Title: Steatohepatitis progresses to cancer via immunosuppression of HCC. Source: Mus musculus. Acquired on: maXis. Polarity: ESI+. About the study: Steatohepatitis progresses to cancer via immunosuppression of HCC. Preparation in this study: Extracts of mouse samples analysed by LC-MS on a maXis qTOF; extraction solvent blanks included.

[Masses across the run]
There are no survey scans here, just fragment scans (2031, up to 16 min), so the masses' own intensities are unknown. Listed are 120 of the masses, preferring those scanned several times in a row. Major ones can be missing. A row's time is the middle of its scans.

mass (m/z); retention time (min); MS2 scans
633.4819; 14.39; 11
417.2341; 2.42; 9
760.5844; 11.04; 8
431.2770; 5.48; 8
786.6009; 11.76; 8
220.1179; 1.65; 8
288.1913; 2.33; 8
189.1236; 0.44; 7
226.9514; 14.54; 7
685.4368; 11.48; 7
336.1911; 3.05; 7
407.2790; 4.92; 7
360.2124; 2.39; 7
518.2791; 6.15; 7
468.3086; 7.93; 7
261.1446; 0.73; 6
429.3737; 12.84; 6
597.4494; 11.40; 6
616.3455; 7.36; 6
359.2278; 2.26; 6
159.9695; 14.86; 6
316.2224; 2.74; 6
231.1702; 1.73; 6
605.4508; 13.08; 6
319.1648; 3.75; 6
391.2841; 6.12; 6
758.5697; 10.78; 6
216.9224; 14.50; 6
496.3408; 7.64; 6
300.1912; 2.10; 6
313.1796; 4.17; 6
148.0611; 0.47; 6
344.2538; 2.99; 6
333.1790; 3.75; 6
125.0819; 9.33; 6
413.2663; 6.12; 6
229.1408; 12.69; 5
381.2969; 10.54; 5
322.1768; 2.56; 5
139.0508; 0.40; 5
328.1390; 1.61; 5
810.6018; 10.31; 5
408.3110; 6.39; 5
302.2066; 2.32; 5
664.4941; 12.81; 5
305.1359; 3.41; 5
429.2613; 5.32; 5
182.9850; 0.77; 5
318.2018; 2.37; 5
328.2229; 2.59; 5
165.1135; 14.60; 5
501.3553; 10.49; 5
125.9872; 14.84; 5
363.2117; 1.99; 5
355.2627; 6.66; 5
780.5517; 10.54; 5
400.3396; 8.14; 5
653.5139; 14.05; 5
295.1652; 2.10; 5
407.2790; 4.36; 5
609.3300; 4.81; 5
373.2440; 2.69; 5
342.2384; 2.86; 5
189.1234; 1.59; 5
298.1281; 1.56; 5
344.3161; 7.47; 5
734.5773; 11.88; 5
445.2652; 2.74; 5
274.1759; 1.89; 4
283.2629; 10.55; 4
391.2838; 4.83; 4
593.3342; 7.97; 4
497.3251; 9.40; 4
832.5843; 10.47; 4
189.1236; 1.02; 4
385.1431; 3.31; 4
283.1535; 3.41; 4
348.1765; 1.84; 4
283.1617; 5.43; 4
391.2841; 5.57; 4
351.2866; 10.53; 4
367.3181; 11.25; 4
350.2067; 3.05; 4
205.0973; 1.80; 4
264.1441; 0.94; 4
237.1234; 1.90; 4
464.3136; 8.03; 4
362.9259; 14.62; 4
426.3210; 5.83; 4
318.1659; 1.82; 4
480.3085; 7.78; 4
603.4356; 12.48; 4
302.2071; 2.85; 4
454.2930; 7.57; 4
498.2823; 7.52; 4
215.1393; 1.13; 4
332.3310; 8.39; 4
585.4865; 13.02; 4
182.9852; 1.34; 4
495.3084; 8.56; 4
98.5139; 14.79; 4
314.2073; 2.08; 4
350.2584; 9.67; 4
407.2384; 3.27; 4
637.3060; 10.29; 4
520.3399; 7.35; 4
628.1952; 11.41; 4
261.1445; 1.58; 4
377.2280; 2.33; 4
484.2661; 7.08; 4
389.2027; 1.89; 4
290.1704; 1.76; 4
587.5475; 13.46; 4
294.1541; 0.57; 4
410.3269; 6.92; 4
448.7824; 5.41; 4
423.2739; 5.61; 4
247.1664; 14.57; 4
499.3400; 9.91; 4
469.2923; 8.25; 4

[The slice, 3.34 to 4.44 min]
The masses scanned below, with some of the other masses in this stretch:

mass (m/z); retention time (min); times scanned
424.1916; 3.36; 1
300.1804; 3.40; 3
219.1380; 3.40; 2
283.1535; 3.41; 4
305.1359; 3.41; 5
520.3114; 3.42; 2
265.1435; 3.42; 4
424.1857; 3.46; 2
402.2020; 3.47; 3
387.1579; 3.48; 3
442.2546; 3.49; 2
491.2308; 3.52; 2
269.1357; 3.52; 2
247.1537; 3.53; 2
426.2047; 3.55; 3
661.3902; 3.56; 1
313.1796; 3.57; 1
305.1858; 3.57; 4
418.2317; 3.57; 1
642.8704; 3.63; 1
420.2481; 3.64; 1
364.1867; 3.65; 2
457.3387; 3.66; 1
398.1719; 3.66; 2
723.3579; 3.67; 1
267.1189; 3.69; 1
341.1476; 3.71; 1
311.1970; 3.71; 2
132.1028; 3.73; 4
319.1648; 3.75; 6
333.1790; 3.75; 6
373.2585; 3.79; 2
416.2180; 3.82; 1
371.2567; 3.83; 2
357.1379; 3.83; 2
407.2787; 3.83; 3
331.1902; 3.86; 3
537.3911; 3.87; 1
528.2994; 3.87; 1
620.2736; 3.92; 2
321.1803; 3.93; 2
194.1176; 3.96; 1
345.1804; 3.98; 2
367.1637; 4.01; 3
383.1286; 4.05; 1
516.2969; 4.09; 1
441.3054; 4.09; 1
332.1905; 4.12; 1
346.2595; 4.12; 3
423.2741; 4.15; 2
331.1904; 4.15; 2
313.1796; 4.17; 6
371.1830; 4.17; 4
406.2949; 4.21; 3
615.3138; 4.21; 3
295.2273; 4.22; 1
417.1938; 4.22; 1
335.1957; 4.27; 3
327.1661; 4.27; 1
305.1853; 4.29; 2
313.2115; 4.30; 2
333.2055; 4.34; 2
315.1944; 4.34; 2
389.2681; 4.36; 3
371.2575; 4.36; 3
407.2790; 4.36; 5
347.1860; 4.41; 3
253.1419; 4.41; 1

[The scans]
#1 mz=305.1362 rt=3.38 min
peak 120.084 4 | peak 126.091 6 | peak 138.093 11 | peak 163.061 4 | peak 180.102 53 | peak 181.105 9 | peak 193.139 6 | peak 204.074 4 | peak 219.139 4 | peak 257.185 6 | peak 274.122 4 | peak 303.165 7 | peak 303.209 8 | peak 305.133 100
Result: Ion formula probably C15H22NaO5+. This ion alone may not settle the call.

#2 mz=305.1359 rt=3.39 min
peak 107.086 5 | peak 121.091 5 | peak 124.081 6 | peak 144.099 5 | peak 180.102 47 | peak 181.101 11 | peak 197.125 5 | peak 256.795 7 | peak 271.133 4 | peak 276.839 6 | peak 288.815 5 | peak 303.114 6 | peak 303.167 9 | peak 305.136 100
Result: Ion formula probably C15H22NaO5+. This ion alone may not settle the call.

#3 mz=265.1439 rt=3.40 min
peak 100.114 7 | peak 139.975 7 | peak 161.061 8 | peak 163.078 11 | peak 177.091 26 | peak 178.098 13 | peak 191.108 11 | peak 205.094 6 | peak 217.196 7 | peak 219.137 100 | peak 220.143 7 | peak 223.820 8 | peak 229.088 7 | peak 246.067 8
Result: C15H21O4+; most likely C15H20O4 as [M+H]+. No structure assigned.
Fragment ions: 161.061: C10H9O2+; 177.091: C11H13O2+; 191.108: C12H15O2+; 219.137: C14H19O2+

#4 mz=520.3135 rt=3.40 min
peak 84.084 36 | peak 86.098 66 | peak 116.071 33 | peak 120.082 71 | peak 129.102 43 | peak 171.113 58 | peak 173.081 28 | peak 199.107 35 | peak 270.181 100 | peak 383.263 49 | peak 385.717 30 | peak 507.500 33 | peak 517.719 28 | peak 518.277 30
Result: Ion formula probably C24H43N5NaO6+. This ion alone may not settle the call.
Fragment ions: 86.098: C5H12N+; 116.071: C5H10NO2+; 120.082: C8H10N+; 129.102: C6H13N2O+

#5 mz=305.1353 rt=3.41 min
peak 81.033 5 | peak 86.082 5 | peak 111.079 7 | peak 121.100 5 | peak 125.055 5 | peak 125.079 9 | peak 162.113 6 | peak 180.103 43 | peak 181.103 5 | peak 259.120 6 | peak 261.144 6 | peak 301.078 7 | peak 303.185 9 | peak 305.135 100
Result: Ion formula probably C15H22NaO5+. This ion alone may not settle the call.

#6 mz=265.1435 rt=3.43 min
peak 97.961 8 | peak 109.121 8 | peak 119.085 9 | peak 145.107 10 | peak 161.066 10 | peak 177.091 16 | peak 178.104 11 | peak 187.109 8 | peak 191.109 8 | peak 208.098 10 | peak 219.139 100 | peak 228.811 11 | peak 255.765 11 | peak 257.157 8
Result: Composition C15H21O4+; not identified further.
Fragment ions: 119.085: C9H11+; 177.091: C11H13O2+; 219.139: C14H19O2+

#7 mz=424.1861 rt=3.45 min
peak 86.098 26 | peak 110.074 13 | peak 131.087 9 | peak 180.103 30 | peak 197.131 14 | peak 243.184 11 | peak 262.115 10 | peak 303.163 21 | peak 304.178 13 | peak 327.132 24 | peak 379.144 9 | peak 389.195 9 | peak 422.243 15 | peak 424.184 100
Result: Ion formula probably C21H27N3NaO5+. This ion alone may not settle the call.
Fragment ions: 180.103: C10H14NO2+; 262.115: C11H17N3NaO3+; 424.184: C21H27N3NaO5+ precursor

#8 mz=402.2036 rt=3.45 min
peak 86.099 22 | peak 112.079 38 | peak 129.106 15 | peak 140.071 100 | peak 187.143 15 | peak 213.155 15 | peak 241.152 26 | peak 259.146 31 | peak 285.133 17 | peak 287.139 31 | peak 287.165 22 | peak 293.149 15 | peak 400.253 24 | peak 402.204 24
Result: C21H28N3O5+; most likely C21H27N3O5 as [M+H]+. No structure assigned. This scan alone may not settle the call.
Fragment ions: 140.071: C7H10NO2+; 187.143: C9H19N2O2+; 241.152: C12H21N2O3+; 287.139: C16H19N2O3+; 287.165: C18H23O3+; 293.149: C15H21N2O4+; 402.204: C21H28N3O5+ precursor
Chance of each structure for C21H27N3O5 [M+H]+: 0.16 COc1ccc2c(c1)cc(C(=O)NC(C(=O)N1CCCC1C(=O)O)C(C)C)n2C; 0.06 CC(=O)N1CCCC1C(=O)NC(Cc1ccccc1)C(=O)N1CCCC1C(=O)O (in silico); 0.78 something else

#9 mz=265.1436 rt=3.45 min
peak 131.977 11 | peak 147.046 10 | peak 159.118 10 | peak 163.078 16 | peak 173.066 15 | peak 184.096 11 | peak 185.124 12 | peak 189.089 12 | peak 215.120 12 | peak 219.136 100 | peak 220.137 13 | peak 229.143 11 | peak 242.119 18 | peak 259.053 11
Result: C15H21O4+; most likely C15H20O4 as [M+H]+. No structure assigned.
Fragment ions: 147.046: C9H7O2+; 159.118: C12H15+; 189.089: C12H13O2+; 219.136: C14H19O2+

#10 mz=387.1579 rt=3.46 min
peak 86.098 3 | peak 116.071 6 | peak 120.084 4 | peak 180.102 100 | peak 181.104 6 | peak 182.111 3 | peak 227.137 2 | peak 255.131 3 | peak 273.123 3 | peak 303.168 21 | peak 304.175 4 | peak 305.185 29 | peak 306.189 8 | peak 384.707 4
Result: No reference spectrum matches. Formula candidates: C17H27N2O6S+, score 0.10. Fragments with one fitting formula: 116.071 C5H10NO2+.

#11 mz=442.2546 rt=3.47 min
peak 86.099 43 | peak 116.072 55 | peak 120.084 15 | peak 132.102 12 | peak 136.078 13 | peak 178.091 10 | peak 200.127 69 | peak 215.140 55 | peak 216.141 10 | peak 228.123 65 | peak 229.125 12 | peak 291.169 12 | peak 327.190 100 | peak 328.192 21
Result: Tentatively COC(=O)CCC(=O)NC(CC(C)C)C(=O)NC(C(=O)N1CCCC1C(=O)O)C(C)C or a related isomer (C21H35N3O7, [M+H]+). Class: Carboxylic acids and derivatives.
Fragment ions: 116.072: C5H10NO2+; 132.102: C6H14NO2+; 200.127: C10H18NO3+; 215.140: C10H19N2O3+; 228.123: C11H18NO4+; 291.169: C16H23N2O3+; 327.190: C16H27N2O5+
Chance of each structure for C21H35N3O7 [M+H]+: 0.11 COC(=O)CCC(=O)NC(CC(C)C)C(=O)NC(C(=O)N1CCCC1C(=O)O)C(C)C; 0.03 CC(C)CC(NC(=O)CCCC(=O)O)C(=O)NC(C(=O)N1CCCC1C(=O)O)C(C)C (in silico); 0.86 something else

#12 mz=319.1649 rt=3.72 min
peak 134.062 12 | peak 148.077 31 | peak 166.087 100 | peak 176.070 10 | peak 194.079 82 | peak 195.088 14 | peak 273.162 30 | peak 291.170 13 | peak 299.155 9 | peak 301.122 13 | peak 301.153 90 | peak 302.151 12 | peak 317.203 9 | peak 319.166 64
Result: C17H23N2O4+; most likely C17H22N2O4 as [M+H]+. No structure assigned.
Fragment ions: 166.087: C9H12NO2+; 176.070: C10H10NO2+; 194.079: C10H12NO3+; 273.162: C16H21N2O2+; 291.170: C16H23N2O3+; 301.153: C17H21N2O3+; 319.166: C17H23N2O4+ precursor

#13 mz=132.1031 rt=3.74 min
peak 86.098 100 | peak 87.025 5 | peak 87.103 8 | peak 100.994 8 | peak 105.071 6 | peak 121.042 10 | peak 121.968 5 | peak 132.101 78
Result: Composition C6H14NO2+; not identified further. This scan alone may not settle the call.

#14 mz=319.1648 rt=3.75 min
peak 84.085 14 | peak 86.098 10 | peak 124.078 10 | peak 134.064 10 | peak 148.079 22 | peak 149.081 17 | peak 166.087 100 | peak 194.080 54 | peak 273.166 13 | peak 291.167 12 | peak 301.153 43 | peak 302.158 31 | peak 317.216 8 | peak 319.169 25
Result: Composition C17H23N2O4+; not identified further.
Fragment ions: 149.081: C6H13O4+; 166.087: C9H12NO2+; 194.080: C10H12NO3+; 291.167: C16H23N2O3+; 301.153: C17H21N2O3+
Chance of each structure for C17H22N2O4 [M+H]+: 0.15 CCc1c(Cc2[nH]c(C(=O)O)c(C)c2CC)[nH]c(C(=O)O)c1C; 0.03 COc1ccc([NH2+][O-])c(CCCc2cc(OC)ccc2[NH2+][O-])c1 (in silico); 0.82 something else

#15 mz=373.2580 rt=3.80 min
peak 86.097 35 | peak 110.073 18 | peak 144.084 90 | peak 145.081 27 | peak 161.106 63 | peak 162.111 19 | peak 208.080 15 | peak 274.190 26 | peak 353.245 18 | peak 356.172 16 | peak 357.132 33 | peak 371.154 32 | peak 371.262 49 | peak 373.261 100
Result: Ion formula probably C21H33N4O2+. This scan alone may not settle the call. Some main peaks are unassigned, so the spectrum may be mixed.

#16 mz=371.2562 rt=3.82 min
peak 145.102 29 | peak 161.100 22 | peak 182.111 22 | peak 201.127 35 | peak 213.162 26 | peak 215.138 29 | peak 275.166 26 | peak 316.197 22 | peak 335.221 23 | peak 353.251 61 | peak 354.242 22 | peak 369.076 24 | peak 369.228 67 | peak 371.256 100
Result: Composition C24H35O3+; not identified further. This scan alone may not settle the call. Some main peaks are unassigned, so the spectrum may be mixed.

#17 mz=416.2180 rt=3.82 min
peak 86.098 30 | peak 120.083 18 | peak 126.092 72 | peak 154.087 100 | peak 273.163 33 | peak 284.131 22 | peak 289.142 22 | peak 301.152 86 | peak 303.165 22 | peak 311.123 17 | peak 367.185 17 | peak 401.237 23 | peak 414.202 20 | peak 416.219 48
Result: C22H30N3O5+; most likely C22H29N3O5 as [M+H]+. No structure assigned. This scan alone may not settle the call.
Fragment ions: 86.098: C5H12N+; 126.092: C7H12NO+; 154.087: C8H12NO2+; 273.163: C21H21+; 289.142: C17H21O4+; 301.152: C17H21N2O3+; 416.219: C22H30N3O5+ precursor

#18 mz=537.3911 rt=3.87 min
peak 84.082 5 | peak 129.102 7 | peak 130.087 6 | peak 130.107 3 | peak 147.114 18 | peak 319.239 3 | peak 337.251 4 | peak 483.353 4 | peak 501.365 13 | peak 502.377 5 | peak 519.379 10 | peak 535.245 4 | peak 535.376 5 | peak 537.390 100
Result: C30H53N2O6+; most likely C30H52N2O6 as [M+H]+. No structure assigned. Class: Steroids and steroid derivatives.
Fragment ions: 84.082: C5H10N+; 129.102: C6H13N2O+; 130.087: C6H12NO2+; 147.114: C6H15N2O2+; 319.239: C19H31N2O2+; 337.251: C19H33N2O3+; 501.365: C30H49N2O4+; 519.379: C30H51N2O5+; 537.390: C30H53N2O6+ precursor

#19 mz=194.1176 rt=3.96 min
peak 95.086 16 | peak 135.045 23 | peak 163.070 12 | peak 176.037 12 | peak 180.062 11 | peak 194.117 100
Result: Composition C11H16NO2+; not identified further.
Fragment ions: 95.086: C7H11+; 135.045: C8H7O2+; 194.117: C11H16NO2+ precursor

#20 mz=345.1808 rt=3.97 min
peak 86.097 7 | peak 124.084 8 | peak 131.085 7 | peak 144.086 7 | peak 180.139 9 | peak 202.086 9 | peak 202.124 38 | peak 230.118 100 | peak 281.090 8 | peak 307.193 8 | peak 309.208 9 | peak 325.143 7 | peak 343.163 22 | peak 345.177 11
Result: C19H25N2O4+; most likely C19H24N2O4 as [M+H]+. No structure assigned.
Fragment ions: 86.097: C5H12N+; 131.085: C10H11+; 180.139: C11H18NO+; 202.086: C12H12NO2+; 202.124: C13H16NO+; 230.118: C14H16NO2+; 345.177: C19H25N2O4+ precursor

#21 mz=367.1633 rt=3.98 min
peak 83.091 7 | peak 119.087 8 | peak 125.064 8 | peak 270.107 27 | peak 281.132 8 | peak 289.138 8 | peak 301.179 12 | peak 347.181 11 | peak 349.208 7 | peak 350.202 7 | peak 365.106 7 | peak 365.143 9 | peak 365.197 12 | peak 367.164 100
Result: Comes out with scan 20, and together they fit one molecule, C19H24N2O4, as [M+H]+ there and [M+Na]+ here. So this ion is probably C19H24N2NaO4+.

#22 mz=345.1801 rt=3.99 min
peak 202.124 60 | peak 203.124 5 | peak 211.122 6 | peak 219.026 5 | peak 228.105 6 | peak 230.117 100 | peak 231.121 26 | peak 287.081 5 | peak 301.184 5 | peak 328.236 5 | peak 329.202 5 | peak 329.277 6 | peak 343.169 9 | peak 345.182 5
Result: C19H25N2O4+; most likely C19H24N2O4 as [M+H]+. No structure assigned. This scan alone may not settle the call.
Fragment ions: 202.124: C13H16NO+; 211.122: C14H15N2+; 230.117: C14H16NO2+; 345.182: C19H25N2O4+ precursor

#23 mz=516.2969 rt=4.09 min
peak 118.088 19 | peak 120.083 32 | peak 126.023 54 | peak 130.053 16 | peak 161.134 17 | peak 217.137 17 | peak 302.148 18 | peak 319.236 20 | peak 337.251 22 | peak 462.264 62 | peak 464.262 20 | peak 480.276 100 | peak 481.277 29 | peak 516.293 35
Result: Ion formula probably C26H46NO7S+. Class: Steroids and steroid derivatives.
Fragment ions: 120.083: C5H14NS+; 126.023: C2H8NO3S+; 161.134: C9H21S+; 337.251: C24H33O+; 464.262: C22H42NO7S+; 480.276: C26H42NO5S+; 516.293: C26H46NO7S+ precursor

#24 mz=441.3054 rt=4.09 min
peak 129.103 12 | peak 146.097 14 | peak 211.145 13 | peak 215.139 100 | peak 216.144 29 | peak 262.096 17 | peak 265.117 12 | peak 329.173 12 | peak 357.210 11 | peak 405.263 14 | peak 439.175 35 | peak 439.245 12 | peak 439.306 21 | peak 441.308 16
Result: Ion formula probably C22H41N4O5+. This scan alone may not settle the call.

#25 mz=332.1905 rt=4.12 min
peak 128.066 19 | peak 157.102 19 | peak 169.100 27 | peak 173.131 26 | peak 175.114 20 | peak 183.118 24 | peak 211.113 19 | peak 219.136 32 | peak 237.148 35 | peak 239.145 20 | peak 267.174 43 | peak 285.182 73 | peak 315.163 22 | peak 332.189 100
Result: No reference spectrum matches. Formula: undetermined. Precursor loses NH3 to 315.163.

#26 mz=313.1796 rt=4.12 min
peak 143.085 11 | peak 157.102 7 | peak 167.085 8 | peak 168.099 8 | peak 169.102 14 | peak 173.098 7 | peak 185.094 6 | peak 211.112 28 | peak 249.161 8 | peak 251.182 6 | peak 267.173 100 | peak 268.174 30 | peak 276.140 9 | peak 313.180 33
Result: Composition C20H25O3+; not identified further.
Fragment ions: 143.085: C11H11+; 157.102: C12H13+; 167.085: C13H11+; 169.102: C13H13+; 211.112: C15H15O+; 249.161: C19H21+; 251.182: C19H23+; 267.173: C19H23O+; 313.180: C20H25O3+ precursor

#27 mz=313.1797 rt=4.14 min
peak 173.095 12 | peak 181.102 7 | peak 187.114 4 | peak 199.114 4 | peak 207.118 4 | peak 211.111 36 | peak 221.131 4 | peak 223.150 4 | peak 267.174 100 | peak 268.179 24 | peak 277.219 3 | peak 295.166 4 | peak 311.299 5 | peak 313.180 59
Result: Composition C20H25O3+; not identified further.
Fragment ions: 173.095: C12H13O+; 181.102: C14H13+; 211.111: C15H15O+; 221.131: C17H17+; 223.150: C17H19+; 267.174: C19H23O+; 313.180: C20H25O3+ precursor

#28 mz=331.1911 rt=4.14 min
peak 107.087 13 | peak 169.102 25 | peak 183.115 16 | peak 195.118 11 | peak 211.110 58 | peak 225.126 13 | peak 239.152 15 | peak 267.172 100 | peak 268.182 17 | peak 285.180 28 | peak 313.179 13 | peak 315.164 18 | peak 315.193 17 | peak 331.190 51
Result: Composition C20H27O4+; not identified further.
Fragment ions: 107.087: C8H11+; 169.102: C13H13+; 183.115: C14H15+; 195.118: C15H15+; 211.110: C15H15O+; 225.126: C16H17O+; 267.172: C19H23O+; 313.179: C20H25O3+; 331.190: C20H27O4+ precursor

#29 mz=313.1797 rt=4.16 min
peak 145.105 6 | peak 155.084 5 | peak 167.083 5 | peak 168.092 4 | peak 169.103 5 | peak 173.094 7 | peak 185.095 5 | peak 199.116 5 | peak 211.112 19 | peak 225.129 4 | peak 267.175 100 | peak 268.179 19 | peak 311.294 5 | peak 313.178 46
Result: Composition C20H25O3+; not identified further.
Fragment ions: 155.084: C12H11+; 185.095: C13H13O+; 211.112: C15H15O+; 225.129: C16H17O+; 267.175: C19H23O+; 313.178: C20H25O3+ precursor

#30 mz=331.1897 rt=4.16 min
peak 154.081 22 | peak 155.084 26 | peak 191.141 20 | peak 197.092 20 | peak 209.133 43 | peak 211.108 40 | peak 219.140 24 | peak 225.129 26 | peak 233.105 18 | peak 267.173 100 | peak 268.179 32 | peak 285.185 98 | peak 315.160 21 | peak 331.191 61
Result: C20H27O4+; most likely C20H26O4 as [M+H]+. No structure assigned.
Fragment ions: 155.084: C12H11+; 209.133: C16H17+; 225.129: C16H17O+; 267.173: C19H23O+; 285.185: C19H25O2+; 315.160: C19H23O4+; 331.191: C20H27O4+ precursor

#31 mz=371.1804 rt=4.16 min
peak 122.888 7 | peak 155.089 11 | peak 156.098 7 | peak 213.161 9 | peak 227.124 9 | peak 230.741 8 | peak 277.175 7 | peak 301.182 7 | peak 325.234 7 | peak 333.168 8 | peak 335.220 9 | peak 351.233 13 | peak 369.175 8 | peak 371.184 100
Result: Ion formula probably C20H28NaO5+. This scan alone may not settle the call.

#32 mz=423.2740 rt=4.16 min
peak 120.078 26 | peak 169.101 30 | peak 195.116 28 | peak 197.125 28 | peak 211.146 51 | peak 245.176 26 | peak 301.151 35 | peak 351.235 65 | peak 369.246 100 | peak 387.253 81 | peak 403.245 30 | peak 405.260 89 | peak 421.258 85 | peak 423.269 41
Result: Ion formula probably C24H39O6+.

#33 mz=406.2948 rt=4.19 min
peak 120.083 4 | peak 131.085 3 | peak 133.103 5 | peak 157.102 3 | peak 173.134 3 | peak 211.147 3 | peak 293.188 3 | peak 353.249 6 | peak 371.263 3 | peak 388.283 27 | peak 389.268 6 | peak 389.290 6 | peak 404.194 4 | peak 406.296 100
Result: Composition C24H40NO4+; not identified further.
Fragment ions: 131.085: C10H11+; 133.103: C10H13+; 157.102: C12H13+; 173.134: C13H17+; 211.147: C16H19+; 293.188: C21H25O+; 353.249: C24H33O2+; 388.283: C24H38NO3+; 389.268: C24H37O4+; 406.296: C24H40NO4+ precursor

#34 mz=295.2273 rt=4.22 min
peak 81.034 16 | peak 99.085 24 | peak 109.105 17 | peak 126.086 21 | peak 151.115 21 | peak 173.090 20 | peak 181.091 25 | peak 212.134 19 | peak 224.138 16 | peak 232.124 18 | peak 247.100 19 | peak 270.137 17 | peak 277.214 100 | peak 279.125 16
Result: Ion formula probably C18H31O3+. Some main peaks are unassigned, so the spectrum may be mixed.

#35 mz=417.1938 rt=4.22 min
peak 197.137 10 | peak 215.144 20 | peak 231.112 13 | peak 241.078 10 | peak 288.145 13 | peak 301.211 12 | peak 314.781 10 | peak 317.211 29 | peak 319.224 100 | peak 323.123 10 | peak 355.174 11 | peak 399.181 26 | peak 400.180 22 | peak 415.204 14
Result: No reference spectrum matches. Formula: undetermined. Precursor loses H2O to 399.181.

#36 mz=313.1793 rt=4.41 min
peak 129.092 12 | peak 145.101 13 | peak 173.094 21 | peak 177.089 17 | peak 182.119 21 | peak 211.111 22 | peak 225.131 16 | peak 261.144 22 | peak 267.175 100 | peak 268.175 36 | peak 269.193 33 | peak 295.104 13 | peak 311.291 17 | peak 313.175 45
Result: This mass peaks at the same time as that of scan 30, and together they fit one molecule, C20H26O4, as [M+H]+ there and [M+H-H2O]+ here. So this ion is probably C20H25O3+.
Fragment ions: 129.092: C7H13O2+; 145.101: C11H13+; 173.094: C12H13O+; 211.111: C15H15O+; 267.175: C19H23O+; 269.193: C19H25O+

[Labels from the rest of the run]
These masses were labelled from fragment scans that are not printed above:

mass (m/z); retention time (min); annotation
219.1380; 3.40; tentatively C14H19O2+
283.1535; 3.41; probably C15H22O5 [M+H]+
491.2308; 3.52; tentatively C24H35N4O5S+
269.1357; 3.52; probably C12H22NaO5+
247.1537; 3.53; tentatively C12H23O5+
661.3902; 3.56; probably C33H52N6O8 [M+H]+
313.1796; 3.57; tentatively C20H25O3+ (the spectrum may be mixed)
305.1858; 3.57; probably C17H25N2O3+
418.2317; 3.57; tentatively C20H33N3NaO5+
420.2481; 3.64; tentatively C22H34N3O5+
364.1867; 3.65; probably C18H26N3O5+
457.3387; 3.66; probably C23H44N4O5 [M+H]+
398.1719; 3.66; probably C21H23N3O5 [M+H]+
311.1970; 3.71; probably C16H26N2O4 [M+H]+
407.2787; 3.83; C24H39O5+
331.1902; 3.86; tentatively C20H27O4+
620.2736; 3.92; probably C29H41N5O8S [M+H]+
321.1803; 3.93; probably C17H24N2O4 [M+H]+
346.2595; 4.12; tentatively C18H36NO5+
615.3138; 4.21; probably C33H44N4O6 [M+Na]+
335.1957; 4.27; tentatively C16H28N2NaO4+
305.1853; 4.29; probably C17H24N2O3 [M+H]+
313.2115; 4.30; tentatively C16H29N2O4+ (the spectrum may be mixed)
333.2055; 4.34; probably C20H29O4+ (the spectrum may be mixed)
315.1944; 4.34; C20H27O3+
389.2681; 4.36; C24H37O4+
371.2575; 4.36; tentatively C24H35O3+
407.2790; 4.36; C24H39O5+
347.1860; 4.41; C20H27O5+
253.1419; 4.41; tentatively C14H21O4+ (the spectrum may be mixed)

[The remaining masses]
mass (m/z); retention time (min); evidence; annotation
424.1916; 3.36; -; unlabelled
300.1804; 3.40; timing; probably [M+NH4]+ of the molecule that gives 283.1535 (C15H22O5)
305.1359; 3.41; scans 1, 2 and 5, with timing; probably [M+Na]+ of the molecule that gives 283.1535 (C15H22O5)
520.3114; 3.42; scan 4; tentatively C24H43N5NaO6+
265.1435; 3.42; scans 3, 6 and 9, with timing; probably [M+H-H2O]+ of the molecule that gives 283.1535 (C15H22O5)
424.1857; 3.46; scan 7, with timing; probably [M+Na]+ of the molecule that gives 402.2020 (C21H27N3O5)
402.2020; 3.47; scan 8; probably C21H27N3O5 [M+H]+
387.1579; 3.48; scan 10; unlabelled
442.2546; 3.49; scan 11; tentatively COC(=O)CCC(=O)NC(CC(C)C)C(=O)NC(C(=O)N1CCCC1C(=O)O)C(C)C or an isomer, C21H35N3O7 [M+H]+
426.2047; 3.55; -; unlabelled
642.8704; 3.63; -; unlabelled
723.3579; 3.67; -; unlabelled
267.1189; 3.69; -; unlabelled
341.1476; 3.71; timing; probably [M+Na]+ of the molecule that gives 319.1648 (C17H22N2O4)
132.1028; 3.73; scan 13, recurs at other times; probably C6H14NO2+ (perhaps background, or a peak's tail)
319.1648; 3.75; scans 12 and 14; probably C17H22N2O4 [M+H]+
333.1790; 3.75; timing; probably [M+Na]+ of the molecule that gives 311.1970 (C16H26N2O4)
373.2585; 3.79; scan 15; tentatively C21H33N4O2+ (the spectrum may be mixed)
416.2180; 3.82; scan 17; probably C22H29N3O5 [M+H]+
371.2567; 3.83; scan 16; probably C24H35O3+ (the spectrum may be mixed)
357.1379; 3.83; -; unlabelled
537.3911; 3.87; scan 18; probably C30H52N2O6 [M+H]+
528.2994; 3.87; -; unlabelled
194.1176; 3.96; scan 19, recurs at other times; C11H16NO2+ (perhaps background, or a peak's tail)
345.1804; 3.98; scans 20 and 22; probably C19H24N2O4 [M+H]+
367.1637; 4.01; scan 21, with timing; probably [M+Na]+ of the molecule that gives 345.1804 (C19H24N2O4)
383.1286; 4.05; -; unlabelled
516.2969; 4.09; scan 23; tentatively C26H46NO7S+
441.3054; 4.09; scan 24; tentatively C22H41N4O5+
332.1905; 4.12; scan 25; unlabelled
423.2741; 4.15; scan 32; tentatively C24H39O6+
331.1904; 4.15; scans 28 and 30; probably C20H26O4 [M+H]+
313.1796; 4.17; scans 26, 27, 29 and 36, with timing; probably [M+H-H2O]+ of the molecule that gives 331.1904 (C20H26O4)
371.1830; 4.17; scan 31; tentatively C20H28NaO5+
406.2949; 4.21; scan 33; C24H40NO4+
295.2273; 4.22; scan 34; tentatively C18H31O3+ (the spectrum may be mixed)
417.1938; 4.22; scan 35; unlabelled
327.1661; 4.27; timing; probably [M+Na]+ of the molecule that gives 305.1853 (C17H24N2O3)

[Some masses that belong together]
- At 3.41 min, 4 masses probably come from one molecule, C15H22O5: 283.1535 [M+H]+, 305.1359 [M+Na]+, 300.1804 [M+NH4]+ and 265.1435 [M+H-H2O]+.
- At 3.47 min, 2 masses probably come from one molecule, C21H27N3O5: 402.2020 [M+H]+ and 424.1857 [M+Na]+.
- At 3.71 min, 2 masses probably come from one molecule, C16H26N2O4: 311.1970 [M+H]+ and 333.1790 [M+Na]+.
- At 3.75 min, 2 masses probably come from one molecule, C17H22N2O4: 319.1648 [M+H]+ and 341.1476 [M+Na]+.
- At 3.98 min, 2 masses probably come from one molecule, C19H24N2O4: 345.1804 [M+H]+ and 367.1637 [M+Na]+.
- At 4.15 min, 2 masses probably come from one molecule, C20H26O4: 331.1904 [M+H]+ and 313.1796 [M+H-H2O]+.
- At 4.29 min, 2 masses probably come from one molecule, C17H24N2O3: 305.1853 [M+H]+ and 327.1661 [M+Na]+.